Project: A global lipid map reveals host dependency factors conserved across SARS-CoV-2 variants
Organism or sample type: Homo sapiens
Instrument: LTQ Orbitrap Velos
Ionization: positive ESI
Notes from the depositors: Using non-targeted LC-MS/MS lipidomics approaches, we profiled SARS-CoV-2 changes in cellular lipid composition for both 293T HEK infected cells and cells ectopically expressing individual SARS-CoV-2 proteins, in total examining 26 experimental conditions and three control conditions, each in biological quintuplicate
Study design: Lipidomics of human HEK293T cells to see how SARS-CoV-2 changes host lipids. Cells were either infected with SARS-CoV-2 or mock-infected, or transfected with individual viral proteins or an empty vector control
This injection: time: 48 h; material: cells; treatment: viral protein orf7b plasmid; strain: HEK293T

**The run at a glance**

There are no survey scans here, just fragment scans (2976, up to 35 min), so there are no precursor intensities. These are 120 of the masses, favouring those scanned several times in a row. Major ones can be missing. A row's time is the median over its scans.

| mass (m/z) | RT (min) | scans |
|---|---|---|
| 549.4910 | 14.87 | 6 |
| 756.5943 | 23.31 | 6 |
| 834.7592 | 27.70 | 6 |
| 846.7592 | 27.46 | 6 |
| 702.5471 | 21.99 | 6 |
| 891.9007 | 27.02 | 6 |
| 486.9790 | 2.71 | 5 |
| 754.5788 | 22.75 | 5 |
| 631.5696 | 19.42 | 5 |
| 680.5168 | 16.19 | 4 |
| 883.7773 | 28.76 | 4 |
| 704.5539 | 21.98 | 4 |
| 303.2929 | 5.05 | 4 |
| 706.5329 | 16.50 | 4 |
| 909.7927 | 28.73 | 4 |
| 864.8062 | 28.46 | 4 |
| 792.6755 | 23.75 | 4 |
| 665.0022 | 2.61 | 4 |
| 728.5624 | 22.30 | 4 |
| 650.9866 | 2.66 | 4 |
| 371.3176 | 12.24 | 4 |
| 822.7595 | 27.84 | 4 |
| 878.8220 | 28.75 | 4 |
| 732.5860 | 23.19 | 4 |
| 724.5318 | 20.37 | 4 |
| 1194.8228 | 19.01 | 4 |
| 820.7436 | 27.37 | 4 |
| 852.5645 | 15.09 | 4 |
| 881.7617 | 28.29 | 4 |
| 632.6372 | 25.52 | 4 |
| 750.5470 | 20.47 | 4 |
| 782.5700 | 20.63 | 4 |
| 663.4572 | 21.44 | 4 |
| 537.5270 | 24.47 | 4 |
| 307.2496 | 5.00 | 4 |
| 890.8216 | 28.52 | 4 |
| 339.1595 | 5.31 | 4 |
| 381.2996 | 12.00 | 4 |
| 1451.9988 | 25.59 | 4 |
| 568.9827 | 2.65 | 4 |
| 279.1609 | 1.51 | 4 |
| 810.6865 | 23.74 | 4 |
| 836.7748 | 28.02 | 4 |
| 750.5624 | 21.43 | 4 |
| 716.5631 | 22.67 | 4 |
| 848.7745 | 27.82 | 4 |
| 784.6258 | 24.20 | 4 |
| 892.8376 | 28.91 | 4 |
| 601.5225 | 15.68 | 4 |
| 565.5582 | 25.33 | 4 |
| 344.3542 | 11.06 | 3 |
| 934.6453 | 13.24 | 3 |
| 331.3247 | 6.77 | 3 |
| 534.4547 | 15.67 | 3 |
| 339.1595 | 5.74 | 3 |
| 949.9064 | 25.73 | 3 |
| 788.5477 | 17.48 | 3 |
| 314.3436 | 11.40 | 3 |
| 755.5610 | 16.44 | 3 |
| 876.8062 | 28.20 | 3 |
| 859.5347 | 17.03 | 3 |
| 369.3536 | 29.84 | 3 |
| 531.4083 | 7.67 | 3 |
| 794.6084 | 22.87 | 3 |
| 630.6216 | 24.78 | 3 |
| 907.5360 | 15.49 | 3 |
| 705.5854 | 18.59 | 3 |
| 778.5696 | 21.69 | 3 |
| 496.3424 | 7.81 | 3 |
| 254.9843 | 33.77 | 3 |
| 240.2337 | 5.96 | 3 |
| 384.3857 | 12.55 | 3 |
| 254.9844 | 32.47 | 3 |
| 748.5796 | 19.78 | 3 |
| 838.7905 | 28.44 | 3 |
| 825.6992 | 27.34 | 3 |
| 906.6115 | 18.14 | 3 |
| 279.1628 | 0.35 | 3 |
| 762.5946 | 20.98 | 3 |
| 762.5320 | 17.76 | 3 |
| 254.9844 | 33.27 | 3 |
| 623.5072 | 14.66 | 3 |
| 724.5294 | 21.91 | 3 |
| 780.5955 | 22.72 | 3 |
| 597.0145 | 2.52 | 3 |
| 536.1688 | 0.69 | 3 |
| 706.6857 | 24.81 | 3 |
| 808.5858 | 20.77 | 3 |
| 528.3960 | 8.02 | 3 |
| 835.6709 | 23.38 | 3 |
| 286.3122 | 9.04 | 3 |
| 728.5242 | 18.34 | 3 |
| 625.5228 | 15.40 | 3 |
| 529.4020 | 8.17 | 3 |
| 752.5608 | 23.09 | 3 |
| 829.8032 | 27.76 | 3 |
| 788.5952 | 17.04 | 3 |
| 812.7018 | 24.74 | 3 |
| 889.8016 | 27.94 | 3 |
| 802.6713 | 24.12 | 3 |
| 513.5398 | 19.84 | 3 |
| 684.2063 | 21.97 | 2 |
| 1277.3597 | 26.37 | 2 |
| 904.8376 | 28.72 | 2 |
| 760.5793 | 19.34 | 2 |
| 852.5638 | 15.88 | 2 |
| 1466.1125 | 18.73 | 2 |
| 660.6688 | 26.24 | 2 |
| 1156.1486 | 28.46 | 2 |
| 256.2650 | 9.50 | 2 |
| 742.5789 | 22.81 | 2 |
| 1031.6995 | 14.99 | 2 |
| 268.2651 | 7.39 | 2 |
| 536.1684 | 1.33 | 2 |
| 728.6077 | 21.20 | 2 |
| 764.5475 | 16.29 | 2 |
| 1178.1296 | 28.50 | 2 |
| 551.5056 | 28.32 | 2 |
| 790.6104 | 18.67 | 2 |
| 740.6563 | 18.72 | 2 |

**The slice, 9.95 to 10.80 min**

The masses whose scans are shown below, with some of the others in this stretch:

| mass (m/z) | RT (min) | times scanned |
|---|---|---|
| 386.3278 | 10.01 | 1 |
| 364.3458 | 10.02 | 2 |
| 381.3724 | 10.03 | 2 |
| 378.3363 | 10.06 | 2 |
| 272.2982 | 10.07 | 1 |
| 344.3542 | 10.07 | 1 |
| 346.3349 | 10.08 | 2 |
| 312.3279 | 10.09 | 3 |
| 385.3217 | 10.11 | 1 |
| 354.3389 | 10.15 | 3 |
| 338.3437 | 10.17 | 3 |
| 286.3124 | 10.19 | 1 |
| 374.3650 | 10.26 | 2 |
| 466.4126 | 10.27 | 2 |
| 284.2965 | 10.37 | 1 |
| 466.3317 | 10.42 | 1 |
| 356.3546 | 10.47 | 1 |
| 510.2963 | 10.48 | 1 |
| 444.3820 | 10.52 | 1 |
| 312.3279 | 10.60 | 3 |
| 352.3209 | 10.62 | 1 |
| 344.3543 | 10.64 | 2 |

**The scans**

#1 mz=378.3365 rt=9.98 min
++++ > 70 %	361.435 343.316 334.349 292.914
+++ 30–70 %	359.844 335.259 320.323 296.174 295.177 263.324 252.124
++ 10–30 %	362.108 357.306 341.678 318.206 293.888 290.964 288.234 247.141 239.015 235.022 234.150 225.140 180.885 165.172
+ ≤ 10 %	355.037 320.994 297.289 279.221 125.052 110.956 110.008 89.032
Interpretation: The ion is C22H45NNaO2+. Another ion of the same compound would help confirm this. Much of the strong signal is not assigned to this ion.

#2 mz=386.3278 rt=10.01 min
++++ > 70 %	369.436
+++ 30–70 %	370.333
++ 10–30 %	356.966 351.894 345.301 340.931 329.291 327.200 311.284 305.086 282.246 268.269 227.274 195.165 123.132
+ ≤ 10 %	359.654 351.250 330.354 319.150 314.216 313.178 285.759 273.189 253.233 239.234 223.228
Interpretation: Tentative composition C22H44NO4+. This scan alone may not settle the call. Much of the strong signal is not assigned to this ion.

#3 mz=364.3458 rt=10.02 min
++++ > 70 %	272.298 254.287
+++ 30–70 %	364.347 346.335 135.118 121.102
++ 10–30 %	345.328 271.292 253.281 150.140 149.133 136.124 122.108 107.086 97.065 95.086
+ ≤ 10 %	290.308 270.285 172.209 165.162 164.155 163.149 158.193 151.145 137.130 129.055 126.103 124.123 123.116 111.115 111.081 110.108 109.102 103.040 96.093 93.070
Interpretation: Neutral losses: H2O to 346.335. Low-mass fragments fit 149.133 C11H17+, 135.118 C10H15+, 129.055 C6H9O3+, 121.102 C9H13+, 111.081 C7H11O+, 109.102 C8H13+, 107.086 C8H11+, 103.040 C4H7O3+, 97.065 C6H9O+, 95.086 C7H11+, 93.070 C7H9+.

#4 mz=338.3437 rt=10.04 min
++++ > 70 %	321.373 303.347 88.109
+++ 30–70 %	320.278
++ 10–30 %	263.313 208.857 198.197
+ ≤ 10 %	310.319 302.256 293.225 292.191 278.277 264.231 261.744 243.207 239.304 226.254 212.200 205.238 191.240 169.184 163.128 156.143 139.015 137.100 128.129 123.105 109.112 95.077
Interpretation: Tentative composition C22H44NO+. This scan alone may not settle the call. Much of the strong signal is not assigned to this ion.

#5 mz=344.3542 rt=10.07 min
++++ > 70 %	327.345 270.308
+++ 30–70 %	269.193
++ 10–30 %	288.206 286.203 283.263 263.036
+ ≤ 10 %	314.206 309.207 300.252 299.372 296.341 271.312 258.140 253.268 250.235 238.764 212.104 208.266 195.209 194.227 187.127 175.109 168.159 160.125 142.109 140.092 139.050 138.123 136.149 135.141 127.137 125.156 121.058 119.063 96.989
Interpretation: Tentative composition C21H46NO2+. This scan alone may not settle the call. Much of the strong signal is not assigned to this ion.

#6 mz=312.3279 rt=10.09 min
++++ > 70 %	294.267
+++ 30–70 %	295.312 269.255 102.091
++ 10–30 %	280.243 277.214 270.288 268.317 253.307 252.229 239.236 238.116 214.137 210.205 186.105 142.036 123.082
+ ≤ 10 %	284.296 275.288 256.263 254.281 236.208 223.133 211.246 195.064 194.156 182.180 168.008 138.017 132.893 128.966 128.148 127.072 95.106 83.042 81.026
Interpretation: Tentative composition C20H42NO+. This scan alone may not settle the call. Much of the strong signal is not assigned to this ion.

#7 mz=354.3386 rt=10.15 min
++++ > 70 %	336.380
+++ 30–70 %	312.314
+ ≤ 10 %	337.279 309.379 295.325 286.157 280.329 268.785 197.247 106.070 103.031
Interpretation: Tentative composition C22H44NO2+. This scan alone may not settle the call. Much of the strong signal is not assigned to this ion.

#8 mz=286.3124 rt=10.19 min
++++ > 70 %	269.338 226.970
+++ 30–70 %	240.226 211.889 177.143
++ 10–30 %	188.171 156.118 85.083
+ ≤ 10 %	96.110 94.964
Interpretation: Tentative composition C18H40NO+. This scan alone may not settle the call. Much of the strong signal is not assigned to this ion.

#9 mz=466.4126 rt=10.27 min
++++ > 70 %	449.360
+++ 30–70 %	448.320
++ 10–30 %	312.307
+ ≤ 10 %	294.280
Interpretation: The ion is C25H56NO6+. This scan alone may not settle the call. Much of the strong signal is not assigned to this ion.

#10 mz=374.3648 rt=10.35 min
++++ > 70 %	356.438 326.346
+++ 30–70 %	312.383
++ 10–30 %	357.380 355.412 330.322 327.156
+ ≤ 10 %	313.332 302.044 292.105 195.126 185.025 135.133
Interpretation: Tentative composition C22H48NO3+. This scan alone may not settle the call. Much of the strong signal is not assigned to this ion.

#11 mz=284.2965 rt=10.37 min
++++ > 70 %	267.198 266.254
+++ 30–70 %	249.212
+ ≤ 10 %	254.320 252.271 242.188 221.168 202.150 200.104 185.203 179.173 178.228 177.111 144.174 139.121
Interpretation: Tentative composition C18H38NO+. This scan alone may not settle the call. Much of the strong signal is not assigned to this ion.

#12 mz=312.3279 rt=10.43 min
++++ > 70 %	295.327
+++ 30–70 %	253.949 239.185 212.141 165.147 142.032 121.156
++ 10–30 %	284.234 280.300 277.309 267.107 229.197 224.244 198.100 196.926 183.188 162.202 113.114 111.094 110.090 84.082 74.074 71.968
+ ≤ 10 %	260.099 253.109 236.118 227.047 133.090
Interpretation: Tentative composition C20H42NO+. This scan alone may not settle the call. Much of the strong signal is not assigned to this ion.

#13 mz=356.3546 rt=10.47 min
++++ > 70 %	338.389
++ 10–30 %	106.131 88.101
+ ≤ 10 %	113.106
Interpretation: Tentative composition C22H46NO2+. Much of the strong signal is not assigned to this ion.

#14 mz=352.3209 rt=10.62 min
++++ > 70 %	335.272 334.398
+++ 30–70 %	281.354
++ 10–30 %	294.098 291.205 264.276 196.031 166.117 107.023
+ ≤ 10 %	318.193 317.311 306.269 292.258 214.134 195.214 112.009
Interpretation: The ion is C20H43NNaO2+. Another ion of the same compound would help confirm this. Much of the strong signal is not assigned to this ion.

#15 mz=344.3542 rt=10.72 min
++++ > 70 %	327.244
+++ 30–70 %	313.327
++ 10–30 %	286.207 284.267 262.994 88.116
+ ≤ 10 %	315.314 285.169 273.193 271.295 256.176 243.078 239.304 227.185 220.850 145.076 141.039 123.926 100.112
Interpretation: Tentative composition C21H46NO2+. Much of the strong signal is not assigned to this ion.

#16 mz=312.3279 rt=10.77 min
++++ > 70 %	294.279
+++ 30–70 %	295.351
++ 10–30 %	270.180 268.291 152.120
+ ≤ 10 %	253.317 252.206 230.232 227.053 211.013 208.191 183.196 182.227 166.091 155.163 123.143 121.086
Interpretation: Tentative composition C20H42NO+. This scan alone may not settle the call. Much of the strong signal is not assigned to this ion.

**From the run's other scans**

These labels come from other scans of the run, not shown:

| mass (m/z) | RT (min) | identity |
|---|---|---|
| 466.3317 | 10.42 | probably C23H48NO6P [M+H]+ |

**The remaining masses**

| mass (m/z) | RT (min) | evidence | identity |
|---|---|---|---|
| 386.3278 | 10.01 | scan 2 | tentatively C22H44NO4+ (the spectrum may be mixed) |
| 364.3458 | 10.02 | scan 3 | not assigned |
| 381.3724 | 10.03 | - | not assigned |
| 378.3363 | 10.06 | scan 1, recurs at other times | probably C22H45NNaO2+ (the spectrum may be mixed) (perhaps background, or a peak's tail) |
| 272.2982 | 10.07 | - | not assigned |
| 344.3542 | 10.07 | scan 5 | tentatively C21H46NO2+ (the spectrum may be mixed) |
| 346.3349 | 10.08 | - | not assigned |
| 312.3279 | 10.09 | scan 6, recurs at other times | tentatively C20H42NO+ (the spectrum may be mixed) (perhaps background, or a peak's tail) |
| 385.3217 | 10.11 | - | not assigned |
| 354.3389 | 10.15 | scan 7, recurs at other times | tentatively C22H44NO2+ (the spectrum may be mixed) (perhaps background, or a peak's tail) |
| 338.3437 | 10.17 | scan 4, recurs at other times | tentatively C22H44NO+ (the spectrum may be mixed) (perhaps background, or a peak's tail) |
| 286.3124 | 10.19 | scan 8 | tentatively C18H40NO+ (the spectrum may be mixed) |
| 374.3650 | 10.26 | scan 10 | tentatively C22H48NO3+ (the spectrum may be mixed) |
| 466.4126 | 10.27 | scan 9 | probably C25H56NO6+ (the spectrum may be mixed) |
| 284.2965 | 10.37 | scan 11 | tentatively C18H38NO+ (the spectrum may be mixed) |
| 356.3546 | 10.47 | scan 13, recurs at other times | tentatively C22H46NO2+ (the spectrum may be mixed) (perhaps background, or a peak's tail) |
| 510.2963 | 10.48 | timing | probably [M+2Na-H]+ of the molecule that gives 466.3317 (C23H48NO6P) |
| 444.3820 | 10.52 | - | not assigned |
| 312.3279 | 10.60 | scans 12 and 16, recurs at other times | tentatively C20H42NO+ (the spectrum may be mixed) (perhaps background, or a peak's tail) |
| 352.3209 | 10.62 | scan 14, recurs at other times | probably C20H43NNaO2+ (the spectrum may be mixed) (perhaps background, or a peak's tail) |
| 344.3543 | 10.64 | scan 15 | tentatively C21H46NO2+ (the spectrum may be mixed) |

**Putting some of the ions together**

- At 10.42 min, 2 masses probably come from one molecule, C23H48NO6P: 466.3317 [M+H]+ and 510.2963 [M+2Na-H]+.